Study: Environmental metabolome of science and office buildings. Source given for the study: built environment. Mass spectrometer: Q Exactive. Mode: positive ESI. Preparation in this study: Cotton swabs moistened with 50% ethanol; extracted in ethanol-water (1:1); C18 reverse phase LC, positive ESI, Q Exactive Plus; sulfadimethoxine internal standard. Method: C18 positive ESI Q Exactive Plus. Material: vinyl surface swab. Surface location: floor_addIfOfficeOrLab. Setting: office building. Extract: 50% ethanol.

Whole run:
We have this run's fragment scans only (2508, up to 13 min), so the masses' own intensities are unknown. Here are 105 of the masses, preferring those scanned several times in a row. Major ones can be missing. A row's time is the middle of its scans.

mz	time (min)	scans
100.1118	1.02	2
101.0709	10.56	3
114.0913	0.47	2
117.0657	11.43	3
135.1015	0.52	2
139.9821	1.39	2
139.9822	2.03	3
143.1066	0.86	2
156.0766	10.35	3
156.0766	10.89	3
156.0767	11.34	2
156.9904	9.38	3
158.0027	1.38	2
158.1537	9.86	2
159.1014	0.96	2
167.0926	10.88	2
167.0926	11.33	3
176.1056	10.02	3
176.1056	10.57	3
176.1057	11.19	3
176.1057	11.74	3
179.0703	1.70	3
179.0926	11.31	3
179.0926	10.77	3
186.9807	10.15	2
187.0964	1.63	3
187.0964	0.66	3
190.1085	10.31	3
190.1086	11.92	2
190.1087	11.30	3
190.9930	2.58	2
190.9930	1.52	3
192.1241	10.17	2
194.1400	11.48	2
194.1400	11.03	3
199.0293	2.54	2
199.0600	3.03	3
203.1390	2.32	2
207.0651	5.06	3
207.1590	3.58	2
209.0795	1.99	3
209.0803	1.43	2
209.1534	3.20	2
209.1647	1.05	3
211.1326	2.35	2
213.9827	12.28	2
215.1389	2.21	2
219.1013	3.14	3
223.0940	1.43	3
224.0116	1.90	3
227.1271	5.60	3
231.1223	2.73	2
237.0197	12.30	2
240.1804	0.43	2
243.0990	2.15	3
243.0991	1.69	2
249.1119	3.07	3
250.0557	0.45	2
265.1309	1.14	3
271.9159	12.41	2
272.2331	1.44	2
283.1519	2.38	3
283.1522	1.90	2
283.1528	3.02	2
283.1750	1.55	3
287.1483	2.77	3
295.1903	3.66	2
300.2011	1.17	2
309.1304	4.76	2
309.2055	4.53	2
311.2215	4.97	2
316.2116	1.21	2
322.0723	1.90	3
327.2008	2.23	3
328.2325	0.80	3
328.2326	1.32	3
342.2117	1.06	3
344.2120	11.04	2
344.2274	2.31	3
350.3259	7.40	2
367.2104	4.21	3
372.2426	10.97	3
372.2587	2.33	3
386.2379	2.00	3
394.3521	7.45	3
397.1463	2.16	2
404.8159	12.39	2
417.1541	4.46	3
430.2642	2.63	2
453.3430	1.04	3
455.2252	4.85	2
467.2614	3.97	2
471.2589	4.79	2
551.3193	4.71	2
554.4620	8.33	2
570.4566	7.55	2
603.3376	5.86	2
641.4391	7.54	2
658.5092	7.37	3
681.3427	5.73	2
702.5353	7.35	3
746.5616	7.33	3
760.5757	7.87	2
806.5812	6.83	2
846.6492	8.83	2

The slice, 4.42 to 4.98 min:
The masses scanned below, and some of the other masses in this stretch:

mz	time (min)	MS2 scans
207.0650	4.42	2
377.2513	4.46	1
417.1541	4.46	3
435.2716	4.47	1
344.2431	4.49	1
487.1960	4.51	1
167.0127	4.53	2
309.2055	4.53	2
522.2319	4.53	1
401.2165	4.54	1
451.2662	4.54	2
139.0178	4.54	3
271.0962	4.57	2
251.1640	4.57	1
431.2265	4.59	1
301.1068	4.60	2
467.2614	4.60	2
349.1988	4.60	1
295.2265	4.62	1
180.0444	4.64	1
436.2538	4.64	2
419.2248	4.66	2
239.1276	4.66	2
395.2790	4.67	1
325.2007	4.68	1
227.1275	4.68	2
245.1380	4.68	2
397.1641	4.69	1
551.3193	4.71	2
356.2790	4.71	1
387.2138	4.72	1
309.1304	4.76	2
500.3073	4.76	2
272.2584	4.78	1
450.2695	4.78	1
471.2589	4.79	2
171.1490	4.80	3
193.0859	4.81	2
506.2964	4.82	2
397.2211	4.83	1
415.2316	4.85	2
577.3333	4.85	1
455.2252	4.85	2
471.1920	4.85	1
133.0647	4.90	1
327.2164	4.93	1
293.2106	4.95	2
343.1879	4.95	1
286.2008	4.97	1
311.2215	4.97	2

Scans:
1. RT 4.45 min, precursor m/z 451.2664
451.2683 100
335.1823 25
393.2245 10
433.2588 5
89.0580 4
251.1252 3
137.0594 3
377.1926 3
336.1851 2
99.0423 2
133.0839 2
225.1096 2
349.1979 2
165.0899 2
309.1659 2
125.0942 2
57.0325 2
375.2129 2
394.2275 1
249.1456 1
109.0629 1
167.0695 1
Best ion formula, uncertain: C23H40NaO7+. A better scan would help confirm this. Estimated probability 0.74.
Peak formulas, by exact mass: 57.0325 C3H5O+; 99.0423 C3H8NaO2+; 109.0629 C5H10NaO+; 125.0942 C6H14NaO+; 137.0594 C8H9O2+; 165.0899 C10H13O2+; 167.0695 C9H11O3+; 225.1096 C10H18NaO4+; 249.1456 C13H22NaO3+; 251.1252 C12H20NaO4+; 309.1659 C15H26NaO5+ (loss of C8H14O2); 335.1823 C17H28NaO5+ (loss of C6H12O2); 349.1979 C18H30NaO5+ (loss of C5H10O2); 375.2129 C20H32NaO5+ (loss of C3H8O2); 377.1926 C19H30NaO6+ (loss of C4H10O); 393.2245 C20H34NaO6+ (loss of C3H6O); 451.2683 precursor

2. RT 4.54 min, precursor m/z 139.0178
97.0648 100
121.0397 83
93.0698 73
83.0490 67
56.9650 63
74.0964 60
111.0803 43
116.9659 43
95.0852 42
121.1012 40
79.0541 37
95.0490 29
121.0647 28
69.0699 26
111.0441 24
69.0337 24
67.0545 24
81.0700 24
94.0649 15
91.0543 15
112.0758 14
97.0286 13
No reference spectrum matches. Formula: undetermined.

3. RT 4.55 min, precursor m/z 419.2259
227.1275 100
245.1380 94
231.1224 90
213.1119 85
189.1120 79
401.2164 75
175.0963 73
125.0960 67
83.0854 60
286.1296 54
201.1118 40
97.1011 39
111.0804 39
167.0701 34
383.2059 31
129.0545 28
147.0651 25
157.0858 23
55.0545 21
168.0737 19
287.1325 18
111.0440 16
Best ion formula, uncertain: C20H35O9+.
Peak formulas, by exact mass: 55.0545 C4H7+; 83.0854 C6H11+; 97.1011 C7H13+; 111.0440 C6H7O2+; 111.0804 C7H11O+; 125.0960 C8H13O+; 129.0545 C6H9O3+; 147.0651 C6H11O4+; 157.0858 C8H13O3+; 167.0701 C9H11O3+; 175.0963 C8H15O4+; 189.1120 C9H17O4+; 201.1118 C10H17O4+; 213.1119 C11H17O4+; 227.1275 C12H19O4+ (loss of C8H16O5); 231.1224 C11H19O5+ (loss of C9H16O4); 245.1380 C12H21O5+ (loss of C8H14O4); 383.2059 C20H31O7+ (loss of 2 H2O); 401.2164 C20H33O8+ (loss of H2O)

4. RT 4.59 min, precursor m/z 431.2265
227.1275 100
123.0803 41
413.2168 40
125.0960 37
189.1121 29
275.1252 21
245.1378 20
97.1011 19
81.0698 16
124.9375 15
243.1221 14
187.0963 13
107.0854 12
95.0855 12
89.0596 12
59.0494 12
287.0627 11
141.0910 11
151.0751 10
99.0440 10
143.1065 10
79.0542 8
Ion formula C21H35O9+; adduct and structure open. Estimated probability 0.96.
Peak formulas, by exact mass: 59.0494 C3H7O+; 79.0542 C6H7+; 81.0698 C6H9+; 89.0596 C4H9O2+; 95.0855 C7H11+; 97.1011 C7H13+; 99.0440 C5H7O2+; 107.0854 C8H11+; 123.0803 C8H11O+; 125.0960 C8H13O+; 141.0910 C8H13O2+; 143.1065 C8H15O2+; 151.0751 C9H11O2+; 187.0963 C9H15O4+; 189.1121 C9H17O4+; 227.1275 C12H19O4+; 243.1221 C12H19O5+ (loss of C9H16O4); 245.1378 C12H21O5+ (loss of C9H14O4); 413.2168 C21H33O8+ (loss of H2O)

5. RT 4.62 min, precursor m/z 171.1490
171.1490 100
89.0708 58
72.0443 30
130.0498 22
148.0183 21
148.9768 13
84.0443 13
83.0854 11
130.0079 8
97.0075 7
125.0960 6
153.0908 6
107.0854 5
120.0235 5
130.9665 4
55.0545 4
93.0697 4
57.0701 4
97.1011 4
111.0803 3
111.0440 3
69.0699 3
Likely formula C9H18N2O ([M+H]+, ion C9H19N2O+). Estimated probability 0.90.
Ranked candidates for C9H18N2O [M+H]+: 3-Cyclohexyl-1,1-dimethylurea, CN(C)C(=O)NC1CCCCC1 14%; other 86%
Peak formulas, by exact mass: 55.0545 C4H7+ (loss of C5H12N2O); 57.0701 C4H9+ (loss of C5H10N2O); 69.0699 C5H9+ (loss of C4H10N2O); 72.0443 C3H6NO+ (loss of C6H13N); 83.0854 C6H11+ (loss of C3H8N2O); 84.0443 C4H6NO+ (loss of C5H13N); 89.0708 C3H9N2O+ (loss of C6H10); 93.0697 C7H9+; 97.1011 C7H13+ (loss of C2H6N2O); 107.0854 C8H11+; 111.0803 C7H11O+ (loss of C2H8N2); 125.0960 C8H13O+ (loss of CH6N2); 171.1490 precursor

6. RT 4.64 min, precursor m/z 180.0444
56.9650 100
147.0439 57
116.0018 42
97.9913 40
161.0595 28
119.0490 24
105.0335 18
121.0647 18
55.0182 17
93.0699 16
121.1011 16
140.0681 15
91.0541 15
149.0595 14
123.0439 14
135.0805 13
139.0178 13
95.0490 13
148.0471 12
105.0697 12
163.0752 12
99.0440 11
Reads as calcium adduct ion (CaC6H10N3O+). A better scan would help confirm this. Estimated probability 0.92.

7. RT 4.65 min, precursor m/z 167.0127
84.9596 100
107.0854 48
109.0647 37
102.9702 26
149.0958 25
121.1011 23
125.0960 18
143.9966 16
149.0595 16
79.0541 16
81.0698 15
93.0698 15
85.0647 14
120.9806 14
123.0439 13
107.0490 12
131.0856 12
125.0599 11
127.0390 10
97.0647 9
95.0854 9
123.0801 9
Reads as inorganic or metal-containing ion. A better scan would help confirm this. Estimated probability 0.78.

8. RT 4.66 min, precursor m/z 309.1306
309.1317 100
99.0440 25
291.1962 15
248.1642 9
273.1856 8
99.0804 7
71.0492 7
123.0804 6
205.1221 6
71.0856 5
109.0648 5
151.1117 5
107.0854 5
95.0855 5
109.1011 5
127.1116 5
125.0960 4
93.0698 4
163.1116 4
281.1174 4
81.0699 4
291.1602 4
Tentatively C=C(C)C(=O)OCCOCCOCCOC(=O)C(=C)C (C14H22O6, [M+Na]+). This ion alone may not settle the call. Estimated probability 0.58.
Peak formulas, by exact mass: 71.0492 C4H7O+; 71.0856 C5H11+; 81.0699 C6H9+; 93.0698 C7H9+; 95.0855 C7H11+; 99.0440 C5H7O2+; 99.0804 C6H11O+; 107.0854 C8H11+; 109.0648 C7H9O+; 109.1011 C8H13+; 123.0804 C8H11O+ (loss of C6H11NaO5); 125.0960 C8H13O+ (loss of C6H9NaO5); 127.1116 C8H15O+ (loss of C6H7NaO5); 151.1117 C10H15O+ (loss of C4H7NaO5); 163.1116 C11H15O+ (loss of C3H7NaO5); 205.1221 C13H17O2+; 309.1317 precursor

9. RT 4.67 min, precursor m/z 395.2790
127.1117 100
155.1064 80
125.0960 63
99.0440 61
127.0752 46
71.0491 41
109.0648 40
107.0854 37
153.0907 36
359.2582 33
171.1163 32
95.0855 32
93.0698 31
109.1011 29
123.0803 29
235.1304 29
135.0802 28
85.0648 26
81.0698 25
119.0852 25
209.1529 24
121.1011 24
Likely formula C23H38O5 ([M+H]+, ion C23H39O5+). Estimated probability 0.88.
Peak formulas, by exact mass: 71.0491 C4H7O+; 81.0698 C6H9+; 85.0648 C5H9O+; 93.0698 C7H9+; 95.0855 C7H11+; 99.0440 C5H7O2+; 107.0854 C8H11+; 109.0648 C7H9O+; 109.1011 C8H13+; 119.0852 C9H11+; 121.1011 C9H13+; 123.0803 C8H11O+; 125.0960 C8H13O+; 127.0752 C7H11O2+; 127.1117 C8H15O+; 135.0802 C9H11O+; 153.0907 C9H13O2+; 155.1064 C9H15O2+; 171.1163 C13H15+; 209.1529 C13H21O2+ (loss of C10H18O3); 359.2582 C23H35O3+ (loss of 2 H2O)

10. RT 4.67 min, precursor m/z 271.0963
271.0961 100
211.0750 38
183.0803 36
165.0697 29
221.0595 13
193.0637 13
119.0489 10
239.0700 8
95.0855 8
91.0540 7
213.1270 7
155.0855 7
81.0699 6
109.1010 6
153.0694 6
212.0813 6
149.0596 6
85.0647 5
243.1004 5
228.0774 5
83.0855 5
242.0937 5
Tentatively COc1cc(C=Cc2ccc(O)c(C=O)c2)ccc1O or a related isomer (C16H14O4, [M+H]+). Estimated probability 0.50.
Ranked candidates for C16H14O4 [M+H]+: COc1cc(C=Cc2ccc(O)c(C=O)c2)ccc1O 12%; COc1cc(C=Cc2ccc(O)cc2)cc(C=O)c1O (in silico) 5%; other 83%
Peak formulas, by exact mass: 81.0699 C6H9+ (loss of C10H6O4); 85.0647 C5H9O+ (loss of C11H6O3); 91.0540 C7H7+ (loss of C9H8O4); 119.0489 C8H7O+ (loss of C8H8O3); 149.0596 C9H9O2+ (loss of C7H6O2); 153.0694 C12H9+ (loss of C4H6O4); 155.0855 C12H11+ (loss of C4H4O4); 165.0697 C13H9+ (loss of C3H6O4); 183.0803 C13H11O+ (loss of C3H4O3); 193.0637 C14H9O+ (loss of C2H6O3); 211.0750 C14H11O2+ (loss of C2H4O2); 221.0595 C15H9O2+; 228.0774 C14H12O3+•; 239.0700 C15H11O3+ (loss of CH4O); 242.0937 C15H14O3+•; 243.1004 C15H15O3+ (loss of CO); 271.0961 precursor

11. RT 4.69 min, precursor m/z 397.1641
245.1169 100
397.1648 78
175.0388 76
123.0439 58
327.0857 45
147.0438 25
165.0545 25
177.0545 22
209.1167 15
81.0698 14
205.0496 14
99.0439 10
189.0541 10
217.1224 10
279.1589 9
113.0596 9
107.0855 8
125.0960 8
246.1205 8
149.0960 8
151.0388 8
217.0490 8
Best ion formula, uncertain: C23H25O6+. Estimated probability 0.68.
Peak formulas, by exact mass: 81.0698 C6H9+; 99.0439 C5H7O2+; 107.0855 C8H11+; 113.0596 C6H9O2+; 123.0439 C7H7O2+; 125.0960 C8H13O+; 147.0438 C9H7O2+; 149.0960 C10H13O+; 151.0388 C8H7O3+; 165.0545 C9H9O3+; 175.0388 C10H7O3+; 177.0545 C10H9O3+; 189.0541 C11H9O3+; 205.0496 C11H9O4+ (loss of C12H16O2); 209.1167 C12H17O3+ (loss of C11H8O3); 217.0490 C12H9O4+ (loss of C11H16O2); 217.1224 C14H17O2+ (loss of C9H8O4); 245.1169 C15H17O3+ (loss of C8H8O3); 327.0857 C18H15O6+ (loss of C5H10); 397.1648 precursor

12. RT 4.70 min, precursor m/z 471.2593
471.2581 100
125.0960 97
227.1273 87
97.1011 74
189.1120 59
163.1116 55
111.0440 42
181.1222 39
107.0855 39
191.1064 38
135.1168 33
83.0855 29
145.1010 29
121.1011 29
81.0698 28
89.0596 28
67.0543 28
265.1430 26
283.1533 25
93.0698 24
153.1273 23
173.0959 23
Best ion formula, uncertain: C24H39O9+. Estimated probability 0.88.
Peak formulas, by exact mass: 67.0543 C5H7+; 81.0698 C6H9+; 83.0855 C6H11+; 89.0596 C4H9O2+; 93.0698 C7H9+; 97.1011 C7H13+; 107.0855 C8H11+; 111.0440 C6H7O2+; 121.1011 C9H13+; 125.0960 C8H13O+; 135.1168 C10H15+; 145.1010 C11H13+; 153.1273 C10H17O+; 163.1116 C11H15O+; 173.0959 C12H13O+; 181.1222 C11H17O2+; 189.1120 C9H17O4+; 191.1064 C12H15O2+; 227.1273 C12H19O4+; 265.1430 C15H21O4+; 283.1533 C15H23O5+ (loss of C9H16O4); 471.2581 precursor

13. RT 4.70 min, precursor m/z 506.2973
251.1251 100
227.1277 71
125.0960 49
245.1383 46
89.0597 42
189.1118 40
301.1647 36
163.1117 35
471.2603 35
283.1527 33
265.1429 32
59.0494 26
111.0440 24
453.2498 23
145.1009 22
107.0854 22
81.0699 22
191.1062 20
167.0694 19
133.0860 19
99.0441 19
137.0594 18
Best ion formula, uncertain: C24H44NO10+. A better scan would help confirm this. Estimated probability 0.50.
Peak formulas, by exact mass: 59.0494 C3H7O+; 81.0699 C6H9+; 89.0597 C4H9O2+; 99.0441 C5H7O2+; 107.0854 C8H11+; 111.0440 C6H7O2+; 125.0960 C8H13O+; 133.0860 C6H13O3+; 137.0594 C8H9O2+; 145.1009 C11H13+; 163.1117 C11H15O+; 167.0694 C9H11O3+; 189.1118 C9H17O4+; 191.1062 C12H15O2+; 227.1277 C12H19O4+; 245.1383 C12H21O5+; 265.1429 C15H21O4+; 283.1527 C15H23O5+; 301.1647 C15H25O6+

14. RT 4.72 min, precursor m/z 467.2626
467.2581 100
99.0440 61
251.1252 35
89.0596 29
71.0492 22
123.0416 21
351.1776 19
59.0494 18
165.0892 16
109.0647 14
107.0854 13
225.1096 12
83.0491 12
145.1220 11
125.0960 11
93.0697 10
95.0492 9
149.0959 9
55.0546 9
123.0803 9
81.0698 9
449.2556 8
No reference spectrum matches. Formula candidates: C24H36N4NaO4+, score 0.12. Small ions: 149.0959 C10H13O+, 145.1220 C8H17O2+, 125.0960 C8H13O+, 123.0803 C8H11O+, 109.0647 C7H9O+, 107.0854 C8H11+, 99.0440 C5H7O2+, 95.0492 C6H7O+, 93.0697 C7H9+, 89.0596 C4H9O2+, 83.0491 C5H7O+, 81.0698 C6H9+, 71.0492 C4H7O+, 59.0494 C3H7O+, 55.0546 C4H7+. Possible markers: 89.0596 (polyethylene glycol unit).

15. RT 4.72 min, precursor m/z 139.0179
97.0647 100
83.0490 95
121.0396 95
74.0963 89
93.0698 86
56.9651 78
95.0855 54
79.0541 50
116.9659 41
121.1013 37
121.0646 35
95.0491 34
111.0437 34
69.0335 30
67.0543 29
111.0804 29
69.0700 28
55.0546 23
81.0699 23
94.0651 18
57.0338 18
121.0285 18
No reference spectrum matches. Formula: undetermined. Small ions: 57.0338 C3H5O+, 55.0546 C4H7+.

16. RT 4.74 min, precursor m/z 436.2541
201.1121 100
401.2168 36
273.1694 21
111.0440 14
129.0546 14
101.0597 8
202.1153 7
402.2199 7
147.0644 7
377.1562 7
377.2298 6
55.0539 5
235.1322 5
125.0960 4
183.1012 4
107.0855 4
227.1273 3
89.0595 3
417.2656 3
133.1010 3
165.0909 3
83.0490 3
Tentatively (AA-BD)2 linear, O=C(O)CCCCC(=O)OCCCCOC(=O)CCCCC(=O)OCCCCO or a related isomer (C20H34O9, [M+NH4]+). Estimated probability 0.69.
Ranked candidates for C20H34O9 [M+NH4]+: (AA-BD)2 linear, O=C(O)CCCCC(=O)OCCCCOC(=O)CCCCC(=O)OCCCCO 11%; O=C(O)CCCCC(=O)OCCCCOCCCCOC(=O)CCCCC(=O)O (in silico) 3%; other 86%
Peak formulas, by exact mass: 55.0539 C4H7+; 101.0597 C5H9O2+; 111.0440 C6H7O2+; 125.0960 C8H13O+; 129.0546 C6H9O3+; 147.0644 C6H11O4+; 183.1012 C10H15O3+; 201.1121 C10H17O4+; 235.1322 C14H19O3+; 273.1694 C14H25O5+ (loss of C6H13NO4); 401.2168 C20H33O8+ (loss of H2O + NH3)

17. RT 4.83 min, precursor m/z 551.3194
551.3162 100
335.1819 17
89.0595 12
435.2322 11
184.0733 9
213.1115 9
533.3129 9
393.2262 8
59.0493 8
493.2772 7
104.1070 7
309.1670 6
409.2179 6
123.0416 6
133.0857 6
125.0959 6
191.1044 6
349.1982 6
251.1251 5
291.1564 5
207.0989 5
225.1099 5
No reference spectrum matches. Formula: undetermined. Small ions: 133.0857 C6H13O3+, 125.0959 C8H13O+, 104.1070 C5H14NO+, 89.0595 C4H9O2+, 59.0493 C3H7O+. Possible markers: 133.0857 (polyethylene glycol unit), 104.1070 (choline), 89.0595 (polyethylene glycol unit).

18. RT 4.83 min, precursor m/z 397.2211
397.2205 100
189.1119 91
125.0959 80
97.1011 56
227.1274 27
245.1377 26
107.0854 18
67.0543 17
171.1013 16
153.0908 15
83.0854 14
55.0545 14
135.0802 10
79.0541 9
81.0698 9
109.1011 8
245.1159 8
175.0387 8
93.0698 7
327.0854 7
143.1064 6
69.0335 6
Best ion formula, uncertain: C21H33O7+. This ion alone may not settle the call. Estimated probability 0.57.
Peak formulas, by exact mass: 55.0545 C4H7+; 67.0543 C5H7+; 69.0335 C4H5O+; 79.0541 C6H7+; 81.0698 C6H9+; 83.0854 C6H11+; 93.0698 C7H9+; 97.1011 C7H13+; 107.0854 C8H11+; 109.1011 C8H13+; 125.0959 C8H13O+; 135.0802 C9H11O+; 143.1064 C8H15O2+; 153.0908 C9H13O2+; 171.1013 C9H15O3+; 175.0387 C10H7O3+; 189.1119 C9H17O4+; 227.1274 C12H19O4+ (loss of C9H14O3); 245.1377 C12H21O5+ (loss of C9H12O2); 397.2205 precursor

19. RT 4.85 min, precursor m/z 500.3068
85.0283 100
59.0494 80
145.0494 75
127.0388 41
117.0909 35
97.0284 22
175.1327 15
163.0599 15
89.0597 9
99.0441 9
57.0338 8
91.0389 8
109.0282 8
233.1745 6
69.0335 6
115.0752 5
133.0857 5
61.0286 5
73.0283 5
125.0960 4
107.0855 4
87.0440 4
Likely formula C22H42O11 ([M+NH4]+, ion C22H46NO11+). Estimated probability 0.92.
Peak formulas, by exact mass: 57.0338 C3H5O+; 59.0494 C3H7O+; 61.0286 C2H5O2+; 69.0335 C4H5O+; 73.0283 C3H5O2+; 85.0283 C4H5O2+; 89.0597 C4H9O2+; 91.0389 C3H7O3+; 97.0284 C5H5O2+; 99.0441 C5H7O2+; 109.0282 C6H5O2+; 115.0752 C6H11O2+; 117.0909 C6H13O2+; 127.0388 C6H7O3+; 133.0857 C6H13O3+; 145.0494 C6H9O4+; 163.0599 C6H11O5+; 175.1327 C9H19O3+; 233.1745 C12H25O4+

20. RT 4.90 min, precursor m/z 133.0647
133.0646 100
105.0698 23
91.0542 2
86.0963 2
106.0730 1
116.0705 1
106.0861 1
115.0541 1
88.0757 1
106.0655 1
Ion formula C9H9O+; adduct and structure open. Estimated probability 1.00.
Peak formulas, by exact mass: 91.0542 C7H7+ (loss of C2H2O); 105.0698 C8H9+ (loss of CO); 133.0646 precursor

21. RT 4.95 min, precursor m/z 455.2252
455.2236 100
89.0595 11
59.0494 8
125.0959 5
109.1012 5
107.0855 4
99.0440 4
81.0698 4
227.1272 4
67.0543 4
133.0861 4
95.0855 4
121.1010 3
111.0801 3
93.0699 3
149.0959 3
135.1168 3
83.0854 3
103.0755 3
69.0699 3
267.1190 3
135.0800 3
Likely formula C21H36O9 ([M+Na]+, ion C21H36NaO9+). Estimated probability 0.89.
Peak formulas, by exact mass: 59.0494 C3H7O+; 67.0543 C5H7+; 69.0699 C5H9+; 81.0698 C6H9+; 83.0854 C6H11+; 89.0595 C4H9O2+; 93.0699 C7H9+; 95.0855 C7H11+; 99.0440 C5H7O2+; 103.0755 C5H11O2+; 107.0855 C8H11+; 109.1012 C8H13+; 111.0801 C7H11O+; 121.1010 C9H13+; 125.0959 C8H13O+; 133.0861 C6H13O3+; 135.0800 C9H11O+; 135.1168 C10H15+; 149.0959 C10H13O+; 227.1272 C12H19O4+; 455.2236 precursor

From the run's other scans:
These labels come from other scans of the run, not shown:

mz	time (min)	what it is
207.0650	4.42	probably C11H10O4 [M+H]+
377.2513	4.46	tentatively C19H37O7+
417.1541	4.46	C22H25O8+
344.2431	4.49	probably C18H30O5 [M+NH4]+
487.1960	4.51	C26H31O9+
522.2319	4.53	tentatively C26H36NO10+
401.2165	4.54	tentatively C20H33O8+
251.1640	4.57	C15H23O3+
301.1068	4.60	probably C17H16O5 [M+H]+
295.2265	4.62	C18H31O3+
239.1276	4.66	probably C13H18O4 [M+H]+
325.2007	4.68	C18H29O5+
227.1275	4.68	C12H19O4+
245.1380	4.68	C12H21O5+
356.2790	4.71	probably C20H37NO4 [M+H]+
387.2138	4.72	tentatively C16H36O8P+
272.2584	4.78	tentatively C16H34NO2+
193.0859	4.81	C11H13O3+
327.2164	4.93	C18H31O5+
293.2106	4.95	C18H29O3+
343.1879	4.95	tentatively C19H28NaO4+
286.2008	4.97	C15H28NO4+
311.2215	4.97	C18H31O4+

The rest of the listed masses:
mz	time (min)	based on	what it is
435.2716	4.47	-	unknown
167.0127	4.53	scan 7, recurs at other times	probably an inorganic or metal-containing ion (perhaps background, or a peak's tail)
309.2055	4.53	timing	probably [M+H-H2O]+ of the molecule that gives 344.2431 (C18H30O5)
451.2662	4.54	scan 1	tentatively C23H40NaO7+
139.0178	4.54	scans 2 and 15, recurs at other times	unknown (perhaps background, or a peak's tail)
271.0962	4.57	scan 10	tentatively COc1cc(C=Cc2ccc(O)c(C=O)c2)ccc1O or an isomer, C16H14O4 [M+H]+
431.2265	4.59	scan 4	C21H35O9+
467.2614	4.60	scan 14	unknown
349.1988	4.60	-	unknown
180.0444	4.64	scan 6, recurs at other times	probably a calcium adduct ion (perhaps background, or a peak's tail)
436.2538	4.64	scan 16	tentatively (AA-BD)2 linear or an isomer, C20H34O9 [M+NH4]+, usually a lab contaminant
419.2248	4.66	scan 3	tentatively C20H35O9+
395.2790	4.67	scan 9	probably C23H38O5 [M+H]+
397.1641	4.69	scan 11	tentatively C23H25O6+
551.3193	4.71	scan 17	unknown
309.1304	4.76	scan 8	tentatively C=C(C)C(=O)OCCOCCOCCOC(=O)C(=C)C, C14H22O6 [M+Na]+, usually a lab contaminant
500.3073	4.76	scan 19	probably C22H42O11 [M+NH4]+
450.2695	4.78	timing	probably [M+NH4]+ of the molecule that gives 455.2252 (C21H36O9)
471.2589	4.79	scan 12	tentatively C24H39O9+
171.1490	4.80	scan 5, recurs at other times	probably C9H18N2O [M+H]+ (perhaps background, or a peak's tail)
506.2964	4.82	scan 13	tentatively C24H44NO10+
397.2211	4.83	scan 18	tentatively C21H33O7+
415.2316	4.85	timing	probably [M+H-H2O]+ of the molecule that gives 455.2252 (C21H36O9)
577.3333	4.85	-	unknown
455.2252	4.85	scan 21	probably C21H36O9 [M+Na]+
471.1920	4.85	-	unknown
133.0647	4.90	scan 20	C9H9O+

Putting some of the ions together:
- At 4.49 min, 2 masses probably come from one molecule, C18H30O5: 344.2431 [M+NH4]+ and 309.2055 [M+H-H2O]+.
- At 4.85 min, 3 masses probably come from one molecule, C21H36O9: 455.2252 [M+Na]+, 450.2695 [M+NH4]+ and 415.2316 [M+H-H2O]+.